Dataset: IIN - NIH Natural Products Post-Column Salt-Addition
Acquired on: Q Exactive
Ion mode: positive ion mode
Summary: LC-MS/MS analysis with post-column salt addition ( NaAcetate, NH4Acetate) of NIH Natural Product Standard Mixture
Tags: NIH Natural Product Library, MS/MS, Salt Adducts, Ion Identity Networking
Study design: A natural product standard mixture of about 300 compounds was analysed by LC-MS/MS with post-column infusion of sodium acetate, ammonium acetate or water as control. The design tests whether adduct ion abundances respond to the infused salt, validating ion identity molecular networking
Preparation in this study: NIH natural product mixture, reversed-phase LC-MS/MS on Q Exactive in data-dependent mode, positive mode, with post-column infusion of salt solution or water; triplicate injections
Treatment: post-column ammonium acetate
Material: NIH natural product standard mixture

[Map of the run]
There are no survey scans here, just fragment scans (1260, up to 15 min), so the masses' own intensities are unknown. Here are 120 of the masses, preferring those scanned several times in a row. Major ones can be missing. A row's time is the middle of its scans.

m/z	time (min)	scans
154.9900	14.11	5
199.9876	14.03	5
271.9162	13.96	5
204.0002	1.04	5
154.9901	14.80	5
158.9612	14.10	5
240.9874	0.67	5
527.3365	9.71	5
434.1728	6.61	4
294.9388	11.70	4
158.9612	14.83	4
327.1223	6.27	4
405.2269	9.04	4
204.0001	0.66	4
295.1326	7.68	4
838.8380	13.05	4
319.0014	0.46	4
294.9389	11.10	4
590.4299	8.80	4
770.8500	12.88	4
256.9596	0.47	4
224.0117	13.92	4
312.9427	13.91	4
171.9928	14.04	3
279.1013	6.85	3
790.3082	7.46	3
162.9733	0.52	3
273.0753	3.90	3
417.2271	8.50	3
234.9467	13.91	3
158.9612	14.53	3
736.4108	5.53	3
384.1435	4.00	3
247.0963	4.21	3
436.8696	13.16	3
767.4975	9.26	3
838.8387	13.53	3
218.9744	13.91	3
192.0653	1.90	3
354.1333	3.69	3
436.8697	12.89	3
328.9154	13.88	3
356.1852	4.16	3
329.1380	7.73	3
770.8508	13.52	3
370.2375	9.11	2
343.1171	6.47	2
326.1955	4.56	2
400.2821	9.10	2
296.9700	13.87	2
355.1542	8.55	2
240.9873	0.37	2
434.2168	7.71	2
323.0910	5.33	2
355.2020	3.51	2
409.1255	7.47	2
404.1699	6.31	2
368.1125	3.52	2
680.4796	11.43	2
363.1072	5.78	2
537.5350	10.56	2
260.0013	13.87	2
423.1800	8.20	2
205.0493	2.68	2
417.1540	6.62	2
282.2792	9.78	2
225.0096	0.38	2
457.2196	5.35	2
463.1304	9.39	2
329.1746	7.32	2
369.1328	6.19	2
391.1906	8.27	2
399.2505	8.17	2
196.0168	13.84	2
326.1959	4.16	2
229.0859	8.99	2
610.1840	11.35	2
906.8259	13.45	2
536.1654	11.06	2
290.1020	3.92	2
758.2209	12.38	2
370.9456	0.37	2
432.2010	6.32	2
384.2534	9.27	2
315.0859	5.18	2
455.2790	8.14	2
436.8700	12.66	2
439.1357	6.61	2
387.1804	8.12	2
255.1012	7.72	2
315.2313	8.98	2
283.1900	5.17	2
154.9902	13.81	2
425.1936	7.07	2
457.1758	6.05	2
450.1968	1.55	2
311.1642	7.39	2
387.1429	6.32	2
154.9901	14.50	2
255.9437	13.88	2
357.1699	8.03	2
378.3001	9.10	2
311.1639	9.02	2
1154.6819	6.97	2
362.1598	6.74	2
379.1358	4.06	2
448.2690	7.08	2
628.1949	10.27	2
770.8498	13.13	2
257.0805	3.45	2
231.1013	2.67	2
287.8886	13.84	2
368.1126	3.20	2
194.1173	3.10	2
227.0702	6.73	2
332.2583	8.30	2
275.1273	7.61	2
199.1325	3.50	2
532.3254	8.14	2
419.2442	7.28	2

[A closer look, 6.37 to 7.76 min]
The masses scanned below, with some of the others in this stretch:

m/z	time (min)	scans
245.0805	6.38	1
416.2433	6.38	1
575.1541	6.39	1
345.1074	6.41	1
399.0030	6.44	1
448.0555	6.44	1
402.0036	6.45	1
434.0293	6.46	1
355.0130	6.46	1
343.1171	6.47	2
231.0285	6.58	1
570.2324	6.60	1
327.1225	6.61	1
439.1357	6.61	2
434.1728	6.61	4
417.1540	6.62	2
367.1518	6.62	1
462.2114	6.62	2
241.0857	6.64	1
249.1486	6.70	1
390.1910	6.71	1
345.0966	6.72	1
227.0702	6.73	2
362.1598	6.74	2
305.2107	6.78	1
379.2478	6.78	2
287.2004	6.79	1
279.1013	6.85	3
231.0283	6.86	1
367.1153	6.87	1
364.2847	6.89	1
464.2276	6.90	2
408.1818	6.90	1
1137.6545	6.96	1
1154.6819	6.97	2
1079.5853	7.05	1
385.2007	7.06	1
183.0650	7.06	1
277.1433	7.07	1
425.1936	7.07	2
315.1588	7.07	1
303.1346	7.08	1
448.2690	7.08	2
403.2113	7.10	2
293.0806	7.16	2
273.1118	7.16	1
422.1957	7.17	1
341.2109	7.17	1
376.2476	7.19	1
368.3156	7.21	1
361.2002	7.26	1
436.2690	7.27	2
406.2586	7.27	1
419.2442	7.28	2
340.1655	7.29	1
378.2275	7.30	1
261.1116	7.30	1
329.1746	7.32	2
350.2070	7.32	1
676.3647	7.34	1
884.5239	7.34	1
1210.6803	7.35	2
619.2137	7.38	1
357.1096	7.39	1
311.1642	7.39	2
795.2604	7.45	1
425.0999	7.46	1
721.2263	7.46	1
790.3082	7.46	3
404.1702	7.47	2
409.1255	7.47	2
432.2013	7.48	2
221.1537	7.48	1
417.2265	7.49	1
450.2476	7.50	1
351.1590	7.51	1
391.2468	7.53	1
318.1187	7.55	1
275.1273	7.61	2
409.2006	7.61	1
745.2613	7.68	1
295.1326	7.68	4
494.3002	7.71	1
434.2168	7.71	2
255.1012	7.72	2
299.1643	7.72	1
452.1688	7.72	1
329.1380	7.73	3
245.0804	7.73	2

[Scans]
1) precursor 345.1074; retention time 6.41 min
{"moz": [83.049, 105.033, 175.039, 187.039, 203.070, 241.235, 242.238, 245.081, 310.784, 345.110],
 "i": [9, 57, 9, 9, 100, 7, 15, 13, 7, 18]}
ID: Candidate ion formulas, none certain: C17H17N2O6+ 0.66. If right, neutral C17H16N2O6, [M+H]+. Under C17H17N2O6+: fragment formulas: 245.081 C14H13O4+, 203.070 C12H11O3+, 187.039 C11H7O3+, 175.039 C10H7O3+, 105.033 C7H5O+, 83.049 C5H7O+. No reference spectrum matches.

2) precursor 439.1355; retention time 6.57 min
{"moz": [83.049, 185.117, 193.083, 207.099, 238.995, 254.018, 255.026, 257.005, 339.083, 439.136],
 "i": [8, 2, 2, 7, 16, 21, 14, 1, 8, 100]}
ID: C22H24NaO8+; most likely C22H24O8 as [M+Na]+. No structure assigned. (p = 0.99). Class: Coumarins and derivatives.
Peak formulas, by exact mass: 83.049 = C5H7O+ | 185.117 = C10H17O3+ | 193.083 = C9H14NaO3+ | 207.099 = C10H16NaO3+ | 254.018 = C12H7NaO5+• | 255.026 = C12H8NaO5+ | 257.005 = C11H6NaO6+ | 339.083 = C17H16NaO6+ | 439.136 = precursor
Possible structures for C22H24O8 [M+Na]+ (probability): 0.27 CC=C(C)C(=O)OC(COc1c2occc2c(OC)c2ccc(=O)oc12)C(C)(C)O | 0.25 7H-Furo[3,2-g][1]benzopyran, 2-butenoic acid deriv., CC=C(C)C(=O)OC(COc1c2ccoc2c(OC)c2oc(=O)ccc12)C(C)(C)O | 0.48 not listed

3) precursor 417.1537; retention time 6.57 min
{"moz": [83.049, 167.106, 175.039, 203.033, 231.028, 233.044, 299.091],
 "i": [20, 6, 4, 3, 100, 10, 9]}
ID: Comes out with scan 2, and together they fit one molecule, C22H24O8, as [M+Na]+ there and [M+H]+ here. C22H24O8, seen as [M+H]+. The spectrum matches [3-hydroxy-1-(4-methoxy-7-oxofuro[3,2-g]chromen-9-yl)oxy-3-methylbutan-2-yl] (E)-2-methylbut-2-enoate, CC=C(C)C(=O)OC(COc1c2occc2c(OC)c2ccc(=O)oc12)C(C)(C)O (MSI level 2). Class: Phenylpropanoids and polyketides > Coumarins and derivatives.
Peak formulas, by exact mass: 83.049 = C5H7O+ (piece *C(=O)C(C)=CC) | 167.106 = C10H15O2+ | 175.039 = C10H7O3+ | 203.033 = C11H7O4+ | 231.028 = C12H7O5+ (piece *Oc1c2occc2c(OC)c2ccc(=O)oc12) | 233.044 = C12H9O5+ (piece *Oc1c2occc2c(OC)c2ccc(=O)oc12) | 299.091 = C17H15O5+

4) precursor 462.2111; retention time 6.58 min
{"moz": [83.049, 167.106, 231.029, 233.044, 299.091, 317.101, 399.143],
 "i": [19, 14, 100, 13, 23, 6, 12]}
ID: C24H32NO8+; most likely C24H28O8 as [M+NH4]+. No structure assigned. (p = 0.99). Class: Coumarins and derivatives.
Peak formulas, by exact mass: 83.049 = C5H7O+ | 167.106 = C10H15O2+ | 231.029 = C12H7O5+ | 233.044 = C12H9O5+ | 299.091 = C17H15O5+ | 317.101 = C17H17O6+ | 399.143 = C22H23O7+
Possible structures for C24H28O8 [M+NH4]+ (probability): 0.20 CC=C(C)C(=O)OC(COc1c2occc2c(OC)c2ccc(=O)oc12)C(C)(C)OCC (in silico) | 0.80 not listed

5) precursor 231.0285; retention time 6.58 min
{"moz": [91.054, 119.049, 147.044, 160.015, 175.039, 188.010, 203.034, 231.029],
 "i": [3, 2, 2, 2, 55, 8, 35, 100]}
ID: Ion formula C12H7O5+; adduct and structure open. (p = 1.00).
Peak formulas, by exact mass: 147.044 = C9H7O2+ (C3O3 lost) | 175.039 = C10H7O3+ (C2O2 lost) | 203.034 = C11H7O4+ (CO lost) | 231.029 = precursor

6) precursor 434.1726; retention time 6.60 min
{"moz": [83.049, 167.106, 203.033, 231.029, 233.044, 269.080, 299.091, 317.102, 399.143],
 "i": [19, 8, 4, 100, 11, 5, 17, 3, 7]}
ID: Candidate ion formulas, none certain: C22H29NO6P+ 0.56. Under C22H29NO6P+: fragments: 167.106 C10H15O2+, 83.049 C5H7O+. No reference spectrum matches.

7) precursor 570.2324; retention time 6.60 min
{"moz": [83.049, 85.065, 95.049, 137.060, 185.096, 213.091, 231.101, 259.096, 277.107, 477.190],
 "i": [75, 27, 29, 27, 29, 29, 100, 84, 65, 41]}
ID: Ion formula C30H36NO10+; adduct and structure open. (p = 0.97). Class: Naphthopyrans.
Peak formulas, by exact mass: 83.049 = C5H7O+ | 85.065 = C5H9O+ | 95.049 = C6H7O+ | 137.060 = C8H9O2+ | 185.096 = C13H13O+ | 213.091 = C14H13O2+ | 231.101 = C14H15O3+ | 259.096 = C15H15O4+ | 277.107 = C15H17O5+ | 477.190 = C28H29O7+ (C2H7NO3 lost)

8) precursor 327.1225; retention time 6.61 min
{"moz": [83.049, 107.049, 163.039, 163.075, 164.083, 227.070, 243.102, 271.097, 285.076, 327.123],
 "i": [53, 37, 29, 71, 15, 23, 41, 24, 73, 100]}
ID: Ion formula C19H19O5+; adduct and structure open. (p = 1.00).
Peak formulas, by exact mass: 83.049 = C5H7O+ | 107.049 = C7H7O+ | 163.039 = C9H7O3+ | 163.075 = C10H11O2+ | 164.083 = C10H12O2+• | 227.070 = C14H11O3+ | 243.102 = C15H15O3+ (C4H4O2 lost) | 271.097 = C16H15O4+ (C3H4O lost) | 285.076 = C16H13O5+ (C3H6 lost) | 327.123 = precursor

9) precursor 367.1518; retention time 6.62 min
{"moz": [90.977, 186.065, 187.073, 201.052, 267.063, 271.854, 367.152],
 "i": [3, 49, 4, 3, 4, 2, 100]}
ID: Candidate ion formulas, none certain: C15H28O8P+ 0.33. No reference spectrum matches.

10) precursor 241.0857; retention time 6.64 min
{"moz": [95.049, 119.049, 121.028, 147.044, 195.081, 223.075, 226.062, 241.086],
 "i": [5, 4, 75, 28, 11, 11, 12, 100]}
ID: Ion formula C15H13O3+; adduct and structure open. (p = 1.00). Class: Linear 1,3-diarylpropanoids.
Peak formulas, by exact mass: 95.049 = C6H7O+ | 119.049 = C8H7O+ | 121.028 = C7H5O2+ | 147.044 = C9H7O2+ (C6H6O lost) | 195.081 = C14H11O+ (CH2O2 lost) | 223.075 = C15H11O2+ (H2O lost) | 226.062 = C14H10O3+• | 241.086 = precursor

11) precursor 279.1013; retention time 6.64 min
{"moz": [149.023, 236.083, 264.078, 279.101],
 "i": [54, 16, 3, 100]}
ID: Ion formula C18H15O3+; adduct and structure open. (p = 0.99).
Peak formulas, by exact mass: 149.023 = C8H5O3+ | 236.083 = C16H12O2+• | 279.101 = precursor

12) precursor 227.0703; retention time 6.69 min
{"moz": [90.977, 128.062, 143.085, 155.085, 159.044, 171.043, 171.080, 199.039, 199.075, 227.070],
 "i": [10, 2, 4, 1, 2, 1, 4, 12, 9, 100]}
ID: Ion formula C14H11O3+; adduct and structure open. (p = 0.99).
Peak formulas, by exact mass: 128.062 = C10H8+• | 143.085 = C11H11+ (C3O3 lost) | 155.085 = C12H11+ (C2O3 lost) | 159.044 = C10H7O2+ (C4H4O lost) | 171.043 = C11H7O2+ (C3H4O lost) | 171.080 = C12H11O+ (C2O2 lost) | 199.039 = C12H7O3+ (C2H4 lost) | 199.075 = C13H11O2+ (CO lost) | 227.070 = precursor
Possible structures (probability): 0.04 8-(2-hydroxypropan-2-yl)furo[2,3-h]chromen-2-one, CC(C)(O)c1cc2c(ccc3ccc(=O)oc32)o1 as [M+H-H2O]+ | 0.04 9-prop-2-enylfuro[3,2-g]chromen-7-one, C=CCc1c2occc2cc2ccc(=O)oc12 as [M+H]+ | 0.03 Oroselone, C=C(C)c1cc2c(ccc3ccc(=O)oc32)o1 as [M+H]+ | 0.89 not listed

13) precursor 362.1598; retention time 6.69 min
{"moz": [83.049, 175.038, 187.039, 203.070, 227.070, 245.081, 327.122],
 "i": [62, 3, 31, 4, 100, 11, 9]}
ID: Ion formula C19H24NO6+; adduct and structure open. (p = 1.00). Class: Coumarins and derivatives.
Peak formulas, by exact mass: 83.049 = C5H7O+ | 187.039 = C11H7O3+ | 227.070 = C14H11O3+ | 245.081 = C14H13O4+ | 327.122 = C19H19O5+ (H2O + NH3 lost)

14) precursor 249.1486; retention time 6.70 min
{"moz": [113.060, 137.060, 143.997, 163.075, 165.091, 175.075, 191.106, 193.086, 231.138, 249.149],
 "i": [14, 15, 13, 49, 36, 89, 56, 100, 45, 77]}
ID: Ion formula C15H21O3+; adduct and structure open. (p = 1.00).
Peak formulas, by exact mass: 113.060 = C6H9O2+ | 137.060 = C8H9O2+ | 163.075 = C10H11O2+ (C5H10O lost) | 165.091 = C10H13O2+ (C5H8O lost) | 175.075 = C11H11O2+ (C4H10O lost) | 191.106 = C12H15O2+ (C3H6O lost) | 193.086 = C11H13O3+ (C4H8 lost) | 231.138 = C15H19O2+ (H2O lost) | 249.149 = precursor

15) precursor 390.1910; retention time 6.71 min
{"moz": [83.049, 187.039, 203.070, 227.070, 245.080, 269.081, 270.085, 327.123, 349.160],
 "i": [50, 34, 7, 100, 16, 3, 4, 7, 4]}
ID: C21H28NO6+; most likely C21H24O6 as [M+NH4]+. No structure assigned. (p = 0.98). Class: Coumarins and derivatives.
Peak formulas, by exact mass: 83.049 = C5H7O+ | 187.039 = C11H7O3+ | 203.070 = C12H11O3+ | 227.070 = C14H11O3+ | 245.080 = C14H13O4+ | 327.123 = C19H19O5+
Possible structures for C21H24O6 [M+NH4]+ (probability): 0.36 CC=C(C)C(=O)OC1C(OCC)c2c(ccc3ccc(=O)oc23)OC1(C)C | 0.03 CCOC1c2c(ccc3ccc(=O)oc23)OC(C)(C)C1OC(=O)C=C(C)C (in silico) | 0.61 not listed

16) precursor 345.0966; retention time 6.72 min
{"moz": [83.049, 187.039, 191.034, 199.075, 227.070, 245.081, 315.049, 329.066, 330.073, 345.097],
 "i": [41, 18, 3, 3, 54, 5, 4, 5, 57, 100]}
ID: Ion formula C18H17O7+; adduct and structure open. (p = 1.00). Class: Flavonoids.
Peak formulas, by exact mass: 83.049 = C5H7O+ | 187.039 = C11H7O3+ | 191.034 = C10H7O4+ | 199.075 = C13H11O2+ | 227.070 = C14H11O3+ | 245.081 = C14H13O4+ | 315.049 = C16H11O7+ (C2H6 lost) | 329.066 = C17H13O7+ (CH4 lost) | 330.073 = C17H14O7+• | 345.097 = precursor

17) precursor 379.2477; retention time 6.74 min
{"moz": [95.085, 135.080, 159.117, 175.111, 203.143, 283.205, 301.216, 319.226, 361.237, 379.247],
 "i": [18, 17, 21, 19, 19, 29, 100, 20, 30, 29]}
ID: Level 2: 5-[5-(acetyloxymethyl)-1,2,4a-trimethyl-7-oxo-3,4,8,8a-tetrahydro-2H-naphthalen-1-yl]-3-methylpentanoic acid | C22H34O5 | [M+H]+ | CC(=O)OCC1=CC(=O)CC2C1(C)CCC(C)C2(C)CCC(C)CC(=O)O. Belongs to Lipids and lipid-like molecules / Prenol lipids.
Peak formulas, by exact mass: 95.085 = C7H11+ | 135.080 = C9H11O+ | 159.117 = C12H15+ | 175.111 = C12H15O+ | 203.143 = C14H19O+ | 283.205 = C20H27O+ | 301.216 = C20H29O2+ (C2H6O3 lost) | 319.226 = C20H31O3+ (C2H4O2 lost) | 361.237 = C22H33O4+ (H2O lost) | 379.247 = precursor

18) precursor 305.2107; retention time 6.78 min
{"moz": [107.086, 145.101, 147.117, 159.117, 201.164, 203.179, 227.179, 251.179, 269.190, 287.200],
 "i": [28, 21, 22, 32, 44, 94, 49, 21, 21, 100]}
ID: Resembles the [M+H]+ spectrum of 4-hydroxy-6-[2-(2-methyl-1,2,4a,5,6,7,8,8a-octahydronaphthalen-1-yl)ethyl]oxan-2-one (CC1C=CC2CCCCC2C1CCC1CC(O)CC(=O)O1, m/z 293.2111); the precursor differs by +C. Likely C19H28O3, observed as [M+H]+. The link is tentative.
Peak formulas, by exact mass: 107.086 = C8H11+ | 145.101 = C11H13+ | 147.117 = C11H15+ | 159.117 = C12H15+ | 201.164 = C15H21+ | 203.179 = C15H23+ | 227.179 = C17H23+ (C2H6O3 lost) | 251.179 = C19H23+ (3 H2O lost) | 269.190 = C19H25O+ (2 H2O lost) | 287.200 = C19H27O2+ (H2O lost)

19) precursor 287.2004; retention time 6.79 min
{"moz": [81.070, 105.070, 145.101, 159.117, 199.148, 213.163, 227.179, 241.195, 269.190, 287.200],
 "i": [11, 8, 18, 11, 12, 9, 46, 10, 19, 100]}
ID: Comes out with scan 18, and together they fit one molecule, C19H28O3, as [M+H]+ there and [M+H-H2O]+ here. So this ion is probably C19H27O2+.
Peak formulas, by exact mass: 81.070 = C6H9+ | 105.070 = C8H9+ | 145.101 = C11H13+ | 159.117 = C12H15+ | 199.148 = C15H19+ (C4H8O2 lost) | 213.163 = C16H21+ (C3H6O2 lost) | 227.179 = C17H23+ (C2H4O2 lost) | 241.195 = C18H25+ (CH2O2 lost) | 269.190 = C19H25O+ (H2O lost) | 287.200 = precursor

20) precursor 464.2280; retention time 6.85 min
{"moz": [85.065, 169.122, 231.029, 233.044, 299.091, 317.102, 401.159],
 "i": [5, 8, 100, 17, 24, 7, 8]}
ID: C24H34NO8+; most likely C24H30O8 as [M+NH4]+. No structure assigned. (p = 0.99). Class: Coumarins and derivatives.
Peak formulas, by exact mass: 85.065 = C5H9O+ | 169.122 = C10H17O2+ | 231.029 = C12H7O5+ | 233.044 = C12H9O5+ | 317.102 = C17H17O6+ | 401.159 = C22H25O7+
Possible structures for C24H30O8 [M+NH4]+ (probability): 0.22 CCOC(C)(C)C(COc1c2occc2c(OC)c2ccc(=O)oc12)OC(=O)CC(C)C (in silico) | 0.78 not listed

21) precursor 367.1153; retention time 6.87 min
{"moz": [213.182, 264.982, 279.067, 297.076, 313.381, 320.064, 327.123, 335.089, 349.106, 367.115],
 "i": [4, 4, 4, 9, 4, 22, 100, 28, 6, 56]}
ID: C19H20NaO6+; most likely C19H20O6 as [M+Na]+. No structure assigned. (p = 0.93).
Peak formulas, by exact mass: 297.076 = C17H13O5+ | 327.123 = C19H19O5+ (HNaO lost) | 335.089 = C18H16NaO5+ (CH4O lost) | 367.115 = precursor

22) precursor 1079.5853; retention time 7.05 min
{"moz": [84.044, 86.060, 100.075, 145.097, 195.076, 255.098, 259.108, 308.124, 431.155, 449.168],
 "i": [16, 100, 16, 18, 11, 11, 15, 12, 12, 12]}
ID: C51H82N8O17, seen as [M+H]+. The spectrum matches Pneumocandin A0, CCC(C)CC(C)CCCCCCCCC(O)=NC1CC(O)C(O)N=C(O)C2C(O)C(C)CN2C(=O)C(C(O)CC(=N)O)N=C(O)C(C(O)C(O)c2ccc(O)cc2)N=C(O)C2CC(O)CN2C(=O)C(C(C)O)N=C1O (MSI level 2). Chain isomers are possible. Belongs to Organic acids and derivatives / Carboxylic acids and derivatives.
Peak formulas, by exact mass: 84.044 = C4H6NO+ | 86.060 = C4H8NO+ | 100.075 = C5H10NO+ | 145.097 = C6H13N2O2+ | 195.076 = C9H11N2O3+ | 255.098 = C11H15N2O5+ | 259.108 = C14H15N2O3+ | 449.168 = C21H21N8O4+

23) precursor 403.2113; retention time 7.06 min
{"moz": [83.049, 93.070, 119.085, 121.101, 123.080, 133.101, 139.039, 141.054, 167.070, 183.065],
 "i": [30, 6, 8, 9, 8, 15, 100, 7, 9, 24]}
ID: Ion formula C23H31O6+; adduct and structure open. (p = 1.00). Class: Pyrans.
Peak formulas, by exact mass: 83.049 = C5H7O+ | 93.070 = C7H9+ | 119.085 = C9H11+ | 121.101 = C9H13+ | 123.080 = C8H11O+ | 133.101 = C10H13+ | 139.039 = C7H7O3+ | 141.054 = C7H9O3+ | 167.070 = C9H11O3+ | 183.065 = C9H11O4+

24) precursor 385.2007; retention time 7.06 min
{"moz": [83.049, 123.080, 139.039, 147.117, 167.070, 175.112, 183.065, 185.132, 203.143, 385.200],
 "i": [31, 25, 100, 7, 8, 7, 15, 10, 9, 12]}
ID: Ion formula C23H29O5+; adduct and structure open. (p = 1.00).
Peak formulas, by exact mass: 83.049 = C5H7O+ | 123.080 = C8H11O+ | 139.039 = C7H7O3+ | 147.117 = C11H15+ | 167.070 = C9H11O3+ | 175.112 = C12H15O+ | 183.065 = C9H11O4+ | 185.132 = C14H17+ | 203.143 = C14H19O+ | 385.200 = precursor

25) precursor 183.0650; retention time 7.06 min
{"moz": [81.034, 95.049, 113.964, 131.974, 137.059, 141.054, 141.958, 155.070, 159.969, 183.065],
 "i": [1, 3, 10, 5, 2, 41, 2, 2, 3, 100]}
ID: Ion formula C9H11O4+; adduct and structure open. (p = 0.97).
Peak formulas, by exact mass: 95.049 = C6H7O+ (C3H4O3 lost) | 137.059 = C8H9O2+ (CH2O2 lost) | 141.054 = C7H9O3+ (C2H2O lost) | 155.070 = C8H11O3+ (CO lost) | 183.065 = precursor

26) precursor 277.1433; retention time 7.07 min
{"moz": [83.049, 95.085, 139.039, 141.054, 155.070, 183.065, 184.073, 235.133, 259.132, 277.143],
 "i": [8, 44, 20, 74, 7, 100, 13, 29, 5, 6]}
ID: Ion formula C16H21O4+; adduct and structure open. (p = 0.98). Class: Pyrans.
Peak formulas, by exact mass: 83.049 = C5H7O+ | 95.085 = C7H11+ | 139.039 = C7H7O3+ | 141.054 = C7H9O3+ | 155.070 = C8H11O3+ | 183.065 = C9H11O4+ (C7H10 lost) | 235.133 = C14H19O3+ (C2H2O lost) | 259.132 = C16H19O3+ (H2O lost) | 277.143 = precursor

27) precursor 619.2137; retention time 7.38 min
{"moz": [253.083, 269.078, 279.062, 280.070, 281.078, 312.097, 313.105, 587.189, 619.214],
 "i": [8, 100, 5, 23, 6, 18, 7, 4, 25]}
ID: No confident formula. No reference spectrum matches.

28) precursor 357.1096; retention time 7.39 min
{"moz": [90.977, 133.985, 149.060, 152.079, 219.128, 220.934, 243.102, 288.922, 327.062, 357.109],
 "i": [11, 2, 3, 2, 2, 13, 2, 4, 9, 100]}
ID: Ion formula C21H18NaO4+; adduct and structure open. This ion alone may not settle the call.

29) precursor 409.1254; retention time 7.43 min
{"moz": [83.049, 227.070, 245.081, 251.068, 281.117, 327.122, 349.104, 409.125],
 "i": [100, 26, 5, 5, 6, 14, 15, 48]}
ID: Ion formula C21H22NaO7+; adduct and structure open. (p = 1.00). Class: Coumarins and derivatives.
Peak formulas, by exact mass: 83.049 = C5H7O+ | 227.070 = C14H11O3+ | 245.081 = C14H13O4+ | 251.068 = C14H12NaO3+ | 281.117 = C18H17O3+ | 327.122 = C19H19O5+ (C2H3NaO2 lost) | 349.104 = C19H18NaO5+ (C2H4O2 lost) | 409.125 = precursor

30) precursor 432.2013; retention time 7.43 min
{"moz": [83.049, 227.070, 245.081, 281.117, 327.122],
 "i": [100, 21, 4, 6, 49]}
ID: Ion formula C23H30NO7+; adduct and structure open. (p = 1.00). Class: Coumarins and derivatives.
Peak formulas, by exact mass: 83.049 = C5H7O+ | 227.070 = C14H11O3+ | 245.081 = C14H13O4+ | 281.117 = C18H17O3+ | 327.122 = C19H19O5+

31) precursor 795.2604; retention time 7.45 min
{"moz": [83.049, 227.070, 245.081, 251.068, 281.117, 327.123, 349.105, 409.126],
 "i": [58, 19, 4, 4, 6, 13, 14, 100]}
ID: Ion formula C42H44NaO14+; adduct and structure open. (p = 1.00). Class: Coumarins and derivatives.
Peak formulas, by exact mass: 83.049 = C5H7O+ | 227.070 = C14H11O3+ | 281.117 = C18H17O3+ | 327.123 = C19H19O5+ | 349.105 = C19H18NaO5+ | 409.126 = C21H22NaO7+

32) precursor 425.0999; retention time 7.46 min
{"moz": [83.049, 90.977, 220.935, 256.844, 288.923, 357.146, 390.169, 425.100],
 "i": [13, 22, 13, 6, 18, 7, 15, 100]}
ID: Ion formula C21H22KO7+; adduct and structure open. This ion alone may not settle the call.

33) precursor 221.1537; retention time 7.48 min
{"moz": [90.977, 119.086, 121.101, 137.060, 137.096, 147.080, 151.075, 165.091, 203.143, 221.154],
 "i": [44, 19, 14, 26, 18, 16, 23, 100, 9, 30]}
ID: [M+H]+ of C14H20O2; best candidate, uncertain: 2,6-Di-tert-butyl-1,4-benzoquinone, CC(C)(C)C1=CC(=O)C=C(C(C)(C)C)C1=O. (p = 0.63).
Peak formulas, by exact mass: 119.086 = C9H11+ | 121.101 = C9H13+ | 137.060 = C8H9O2+ (C6H12 lost) | 137.096 = C9H13O+ (C5H8O lost) | 147.080 = C10H11O+ (C4H10O lost) | 151.075 = C9H11O2+ (C5H10 lost) | 165.091 = C10H13O2+ (C4H8 lost) | 203.143 = C14H19O+ (H2O lost) | 221.154 = precursor
Possible structures for C14H20O2 [M+H]+ (probability): 0.63 2,6-Di-tert-butyl-1,4-benzoquinone, CC(C)(C)C1=CC(=O)C=C(C(C)(C)C)C1=O | 0.07 CC(C)(C)C1=CC(=O)C(C(C)(C)C)=CC1=O | 0.06 2,2,5,7,8-Pentamethyl-6-chromanol, Cc1c(C)c2c(c(C)c1O)CCC(C)(C)O2 | 0.04 2,6-di(butan-2-yl)cyclohexa-2,5-diene-1,4-dione, CCC(C)C1=CC(=O)C=C(C(C)CC)C1=O | 0.20 not listed

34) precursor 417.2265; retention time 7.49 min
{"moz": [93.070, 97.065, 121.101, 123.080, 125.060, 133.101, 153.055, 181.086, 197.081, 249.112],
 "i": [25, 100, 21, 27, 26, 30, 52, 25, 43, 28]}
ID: C24H33O6+; most likely C24H32O6 as [M+H]+. No structure assigned. (p = 0.76).
Peak formulas, by exact mass: 93.070 = C7H9+ | 97.065 = C6H9O+ | 121.101 = C9H13+ | 123.080 = C8H11O+ | 125.060 = C7H9O2+ | 133.101 = C10H13+ | 153.055 = C8H9O3+ | 181.086 = C10H13O3+ | 197.081 = C10H13O4+ | 249.112 = C14H17O4+
Possible structures (probability): 0.15 Verrucosidin, COc1c(C)c(C2(C)OC2C(C)=CC(C)=CC2(C)OC(C)C3(C)OC23)oc(=O)c1C as [M+H]+ | 0.12 Penicyrone B, COc1c(C)c(C(C)(O)C=C(C)C(O)C(C)=CC2(C)OC(C)C3(C)OC23)oc(=O)c1C as [M+H-H2O]+ | 0.04 COc1c(C)c(C(C)=CC2(C)OC2C(C)=CC2(C)OC(C)C3(C)OC23)oc(=O)c1C as [M+H]+ (in silico) | 0.03 Verrucosidinol, COc1c(C)c(C(C)(O)C(O)C(C)=CC(C)=CC2(C)OC(C)C3(C)OC23)oc(=O)c1C as [M+H-H2O]+ | 0.66 not listed

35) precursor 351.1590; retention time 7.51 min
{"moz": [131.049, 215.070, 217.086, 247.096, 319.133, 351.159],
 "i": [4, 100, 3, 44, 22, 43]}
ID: Ion formula C22H23O4+; adduct and structure open. (p = 0.99).
Peak formulas, by exact mass: 215.070 = C13H11O3+ | 247.096 = C14H15O4+ | 319.133 = C21H19O3+ (CH4O lost) | 351.159 = precursor

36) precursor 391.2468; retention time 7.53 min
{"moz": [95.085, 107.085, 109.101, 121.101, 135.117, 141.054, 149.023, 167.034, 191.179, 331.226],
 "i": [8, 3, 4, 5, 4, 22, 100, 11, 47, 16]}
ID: C23H35O5+; most likely C23H34O5 as [M+H]+. No structure assigned. A better scan would help confirm this. (p = 0.90).
Peak formulas, by exact mass: 95.085 = C7H11+ | 109.101 = C8H13+ | 121.101 = C9H13+ | 141.054 = C7H9O3+ | 149.023 = C8H5O3+ | 167.034 = C8H7O4+ | 191.179 = C14H23+ | 331.226 = C21H31O3+ (C2H4O2 lost)
Possible structures for C23H34O5 [M+H]+ (probability): 0.19 CC(=O)OC1CCC2(C)C3CC4=C(OC(C)CC4=O)OC3(C)CCC2C1(C)C (in silico) | 0.81 not listed

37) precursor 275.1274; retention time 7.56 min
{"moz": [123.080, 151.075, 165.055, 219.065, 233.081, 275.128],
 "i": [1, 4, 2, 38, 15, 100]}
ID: Ion formula C16H19O4+; adduct and structure open. (p = 1.00).
Peak formulas, by exact mass: 151.075 = C9H11O2+ | 165.055 = C9H9O3+ | 219.065 = C12H11O4+ (C4H8 lost) | 233.081 = C13H13O4+ (C3H6 lost) | 275.128 = precursor

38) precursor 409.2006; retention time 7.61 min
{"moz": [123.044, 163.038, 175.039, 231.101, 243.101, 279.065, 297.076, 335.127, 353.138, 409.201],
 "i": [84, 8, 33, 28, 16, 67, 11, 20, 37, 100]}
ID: Putatively 3-(2,4-dihydroxyphenyl)-7-hydroxy-6,8-bis(3-methylbut-2-enyl)-2,3-dihydrochromen-4-one (C25H28O5, [M+H]+): CC(C)=CCc1cc2c(c(CC=C(C)C)c1O)OCC(c1ccc(O)cc1O)C2=O. (Phenylpropanoids and polyketides / Isoflavonoids).
Peak formulas, by exact mass: 123.044 = C7H7O2+ | 163.038 = C9H7O3+ | 175.039 = C10H7O3+ | 231.101 = C14H15O3+ | 243.101 = C15H15O3+ | 279.065 = C17H11O4+ | 297.076 = C17H13O5+ | 335.127 = C21H19O4+ (C4H10O lost) | 353.138 = C21H21O5+ (C4H8 lost) | 409.201 = precursor

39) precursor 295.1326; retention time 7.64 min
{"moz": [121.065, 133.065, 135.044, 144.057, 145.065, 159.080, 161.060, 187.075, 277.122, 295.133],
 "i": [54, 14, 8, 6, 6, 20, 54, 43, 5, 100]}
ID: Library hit: 1,5-bis(4-methoxyphenyl)penta-1,4-dien-3-one; C19H18O3; [M+H]+; COc1ccc(C=CC(=O)C=Cc2ccc(OC)cc2)cc1.
Peak formulas, by exact mass: 121.065 = C8H9O+ | 133.065 = C9H9O+ (piece *C=Cc1ccc(OC)cc1) | 135.044 = C8H7O2+ | 144.057 = C10H8O+• | 145.065 = C10H9O+ | 159.080 = C11H11O+ | 161.060 = C10H9O2+ (piece *C(=O)C=Cc1ccc(OC)cc1) | 187.075 = C12H11O2+ (piece *C=CC(=O)C=Cc1ccc(OC)cc1) | 277.122 = C19H17O2+ (H2O lost) | 295.133 = precursor

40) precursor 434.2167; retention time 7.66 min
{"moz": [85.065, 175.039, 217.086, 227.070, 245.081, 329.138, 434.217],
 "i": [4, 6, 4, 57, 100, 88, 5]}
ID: [M+NH4]+ of C23H28O7; best candidate, uncertain: CC(C)CC(=O)OC1C(OC(=O)C(C)C)c2c(ccc3ccc(=O)oc23)OC1(C)C. (p = 0.55). Class: Coumarins and derivatives.
Peak formulas, by exact mass: 85.065 = C5H9O+ | 175.039 = C10H7O3+ | 227.070 = C14H11O3+ | 245.081 = C14H13O4+ | 329.138 = C19H21O5+ | 434.217 = precursor
Possible structures for C23H28O7 [M+NH4]+ (probability): 0.55 CC(C)CC(=O)OC1C(OC(=O)C(C)C)c2c(ccc3ccc(=O)oc23)OC1(C)C | 0.08 CC(C)CC(=O)OC1c2c(ccc3ccc(=O)oc23)OC(C)(C)C1OC(=O)C(C)C | 0.04 CCC(C)C(=O)OC1c2c(ccc3ccc(=O)oc23)OC(C)(C)C1OC(=O)C(C)C | 0.04 CCC(C)C(=O)OC1C(OC(=O)C(C)C)c2c(ccc3ccc(=O)oc23)OC1(C)C (in silico) | 0.29 not listed

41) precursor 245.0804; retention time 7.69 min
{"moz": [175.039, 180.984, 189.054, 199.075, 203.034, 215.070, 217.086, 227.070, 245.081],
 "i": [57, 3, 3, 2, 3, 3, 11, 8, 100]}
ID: Ion formula C14H13O4+; adduct and structure open. (p = 1.00). Class: Coumarins and derivatives.
Peak formulas, by exact mass: 175.039 = C10H7O3+ (C4H6O lost) | 189.054 = C11H9O3+ (C3H4O lost) | 203.034 = C11H7O4+ (C3H6 lost) | 215.070 = C13H11O3+ (CH2O lost) | 217.086 = C13H13O3+ (CO lost) | 227.070 = C14H11O3+ (H2O lost) | 245.081 = precursor

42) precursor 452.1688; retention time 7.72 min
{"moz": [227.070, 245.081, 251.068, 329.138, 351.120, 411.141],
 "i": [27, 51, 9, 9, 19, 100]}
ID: Candidate ion formulas, none certain: C23H27NNaO7+ 0.12. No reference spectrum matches.

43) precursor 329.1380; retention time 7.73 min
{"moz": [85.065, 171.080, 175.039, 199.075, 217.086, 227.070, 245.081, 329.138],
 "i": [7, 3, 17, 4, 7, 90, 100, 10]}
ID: Ion formula C19H21O5+; adduct and structure open. (p = 1.00). Class: Coumarins and derivatives.
Peak formulas, by exact mass: 85.065 = C5H9O+ | 175.039 = C10H7O3+ | 217.086 = C13H13O3+ | 227.070 = C14H11O3+ | 245.081 = C14H13O4+ (C5H8O lost) | 329.138 = precursor

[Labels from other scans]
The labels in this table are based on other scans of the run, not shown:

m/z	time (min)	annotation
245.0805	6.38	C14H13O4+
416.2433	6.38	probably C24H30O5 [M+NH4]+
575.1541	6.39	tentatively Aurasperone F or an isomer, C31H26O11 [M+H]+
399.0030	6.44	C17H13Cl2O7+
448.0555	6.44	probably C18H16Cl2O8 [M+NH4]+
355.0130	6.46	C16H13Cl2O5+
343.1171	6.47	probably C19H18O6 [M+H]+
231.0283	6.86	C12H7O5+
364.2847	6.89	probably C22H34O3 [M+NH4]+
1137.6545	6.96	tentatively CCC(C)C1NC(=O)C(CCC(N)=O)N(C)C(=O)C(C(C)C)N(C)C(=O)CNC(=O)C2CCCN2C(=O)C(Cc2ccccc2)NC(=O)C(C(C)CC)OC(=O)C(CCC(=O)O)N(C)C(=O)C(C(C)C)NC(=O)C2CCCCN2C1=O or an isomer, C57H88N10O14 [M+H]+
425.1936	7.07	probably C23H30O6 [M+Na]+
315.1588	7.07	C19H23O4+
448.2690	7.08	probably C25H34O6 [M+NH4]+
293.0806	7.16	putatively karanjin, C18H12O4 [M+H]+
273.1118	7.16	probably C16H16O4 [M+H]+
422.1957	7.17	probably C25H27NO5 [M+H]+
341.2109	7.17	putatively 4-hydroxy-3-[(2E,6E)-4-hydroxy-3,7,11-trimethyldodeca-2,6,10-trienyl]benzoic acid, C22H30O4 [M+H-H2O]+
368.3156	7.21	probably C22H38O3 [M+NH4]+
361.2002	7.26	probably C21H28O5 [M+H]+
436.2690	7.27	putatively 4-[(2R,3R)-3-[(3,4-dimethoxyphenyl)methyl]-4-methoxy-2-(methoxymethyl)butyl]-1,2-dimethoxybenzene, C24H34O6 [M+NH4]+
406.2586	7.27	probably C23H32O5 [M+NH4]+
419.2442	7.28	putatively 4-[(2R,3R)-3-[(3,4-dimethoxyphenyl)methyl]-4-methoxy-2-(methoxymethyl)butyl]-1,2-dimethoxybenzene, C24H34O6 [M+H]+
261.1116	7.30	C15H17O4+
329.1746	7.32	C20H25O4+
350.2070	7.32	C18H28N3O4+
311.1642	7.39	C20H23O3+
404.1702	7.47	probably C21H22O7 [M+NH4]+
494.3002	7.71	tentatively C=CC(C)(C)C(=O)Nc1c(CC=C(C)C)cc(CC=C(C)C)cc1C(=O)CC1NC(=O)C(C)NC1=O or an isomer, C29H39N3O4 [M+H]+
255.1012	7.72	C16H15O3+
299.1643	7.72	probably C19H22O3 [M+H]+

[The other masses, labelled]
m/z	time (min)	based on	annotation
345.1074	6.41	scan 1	no label
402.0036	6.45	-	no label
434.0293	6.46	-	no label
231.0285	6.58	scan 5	C12H7O5+
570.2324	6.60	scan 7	C30H36NO10+
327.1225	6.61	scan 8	C19H19O5+
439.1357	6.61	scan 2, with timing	probably [M+Na]+ of the molecule that gives 417.1540 (C22H24O8)
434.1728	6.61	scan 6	no label
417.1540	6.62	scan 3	putatively [3-hydroxy-1-(4-methoxy-7-oxofuro[3,2-g]chromen-9-yl)oxy-3-methylbutan-2-yl] (E)-2-methylbut-2-enoate, C22H24O8 [M+H]+
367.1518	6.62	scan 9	no label
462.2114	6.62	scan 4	probably C24H28O8 [M+NH4]+
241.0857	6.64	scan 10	C15H13O3+
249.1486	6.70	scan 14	C15H21O3+
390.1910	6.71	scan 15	probably C21H24O6 [M+NH4]+
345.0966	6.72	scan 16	C18H17O7+
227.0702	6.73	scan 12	C14H11O3+
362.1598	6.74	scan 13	C19H24NO6+
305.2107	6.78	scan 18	probably C19H28O3 [M+H]+
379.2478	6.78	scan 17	putatively 5-[5-(acetyloxymethyl)-1,2,4a-trimethyl-7-oxo-3,4,8,8a-tetrahydro-2H-naphthalen-1-yl]-3-methylpentanoic acid, C22H34O5 [M+H]+
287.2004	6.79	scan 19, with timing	probably [M+H-H2O]+ of the molecule that gives 305.2107 (C19H28O3)
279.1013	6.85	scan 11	C18H15O3+
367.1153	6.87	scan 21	probably C19H20O6 [M+Na]+
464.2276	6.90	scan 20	probably C24H30O8 [M+NH4]+
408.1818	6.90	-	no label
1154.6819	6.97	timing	probably [M+NH4]+ of the molecule that gives 1137.6545 (C57H88N10O14)
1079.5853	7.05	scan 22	putatively Pneumocandin A0 or an isomer, C51H82N8O17 [M+H]+
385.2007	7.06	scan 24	C23H29O5+
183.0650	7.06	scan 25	C9H11O4+
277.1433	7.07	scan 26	C16H21O4+
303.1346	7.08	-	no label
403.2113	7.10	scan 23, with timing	probably [M+H]+ of the molecule that gives 425.1936 (C23H30O6)
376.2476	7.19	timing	probably [M+NH4]+ of the molecule that gives 341.2109 (C22H30O4)
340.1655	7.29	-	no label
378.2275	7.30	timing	probably [M+NH4]+ of the molecule that gives 361.2002 (C21H28O5)
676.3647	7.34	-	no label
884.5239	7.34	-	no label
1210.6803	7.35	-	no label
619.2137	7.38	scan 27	no label
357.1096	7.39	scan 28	probably C21H18NaO4+
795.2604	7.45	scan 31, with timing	probably [2M+Na]+ of the molecule that gives 404.1702 (C21H22O7)
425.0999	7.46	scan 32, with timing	probably [M+K]+ of the molecule that gives 404.1702 (C21H22O7)
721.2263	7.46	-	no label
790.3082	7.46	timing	probably [2M+NH4]+ of the molecule that gives 404.1702 (C21H22O7)
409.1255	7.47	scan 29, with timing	probably [M+Na]+ of the molecule that gives 404.1702 (C21H22O7)
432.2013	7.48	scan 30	C23H30NO7+
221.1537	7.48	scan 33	tentatively 2,6-Di-tert-butyl-1,4-benzoquinone, C14H20O2 [M+H]+, usually a lab contaminant
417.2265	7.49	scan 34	probably C24H32O6 [M+H]+
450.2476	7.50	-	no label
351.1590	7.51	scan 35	C22H23O4+
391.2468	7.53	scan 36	probably C23H34O5 [M+H]+
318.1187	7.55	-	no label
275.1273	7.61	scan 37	C16H19O4+
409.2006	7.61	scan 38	putatively 3-(2,4-dihydroxyphenyl)-7-hydroxy-6,8-bis(3-methylbut-2-enyl)-2,3-dihydrochromen-4-one, C25H28O5 [M+H]+
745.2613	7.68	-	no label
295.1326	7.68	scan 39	putatively 1,5-bis(4-methoxyphenyl)penta-1,4-dien-3-one, C19H18O3 [M+H]+
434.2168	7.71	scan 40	tentatively CC(C)CC(=O)OC1C(OC(=O)C(C)C)c2c(ccc3ccc(=O)oc23)OC1(C)C, C23H28O7 [M+NH4]+
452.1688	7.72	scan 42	no label
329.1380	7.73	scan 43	C19H21O5+
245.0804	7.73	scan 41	C14H13O4+

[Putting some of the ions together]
- At 6.62 min, 2 masses probably come from one molecule, putatively [3-hydroxy-1-(4-methoxy-7-oxofuro[3,2-g]chromen-9-yl)oxy-3-methylbutan-2-yl] (E)-2-methylbut-2-enoate (C22H24O8): 417.1540 [M+H]+ and 439.1357 [M+Na]+.
- At 6.78 min, 2 masses probably come from one molecule, C19H28O3: 305.2107 [M+H]+ and 287.2004 [M+H-H2O]+.
- At 6.96 min, 2 masses probably come from one molecule, tentatively CCC(C)C1NC(=O)C(CCC(N)=O)N(C)C(=O)C(C(C)C)N(C)C(=O)CNC(=O)C2CCCN2C(=O)C(Cc2ccccc2)NC(=O)C(C(C)CC)OC(=O)C(CCC(=O)O)N(C)C(=O)C(C(C)C)NC(=O)C2CCCCN2C1=O or an isomer (C57H88N10O14): 1137.6545 [M+H]+ and 1154.6819 [M+NH4]+.
- At 7.07 min, 2 masses probably come from one molecule, C23H30O6: 425.1936 [M+Na]+ and 403.2113 [M+H]+.
- At 7.17 min, 2 masses probably come from one molecule, putatively 4-hydroxy-3-[(2E,6E)-4-hydroxy-3,7,11-trimethyldodeca-2,6,10-trienyl]benzoic acid (C22H30O4): 341.2109 [M+H-H2O]+ and 376.2476 [M+NH4]+.
- At 7.26 min, 2 masses probably come from one molecule, C21H28O5: 361.2002 [M+H]+ and 378.2275 [M+NH4]+.
- At 7.47 min, 5 masses probably come from one molecule, C21H22O7: 404.1702 [M+NH4]+, 409.1255 [M+Na]+, 425.0999 [M+K]+, 795.2604 [2M+Na]+ and 790.3082 [2M+NH4]+.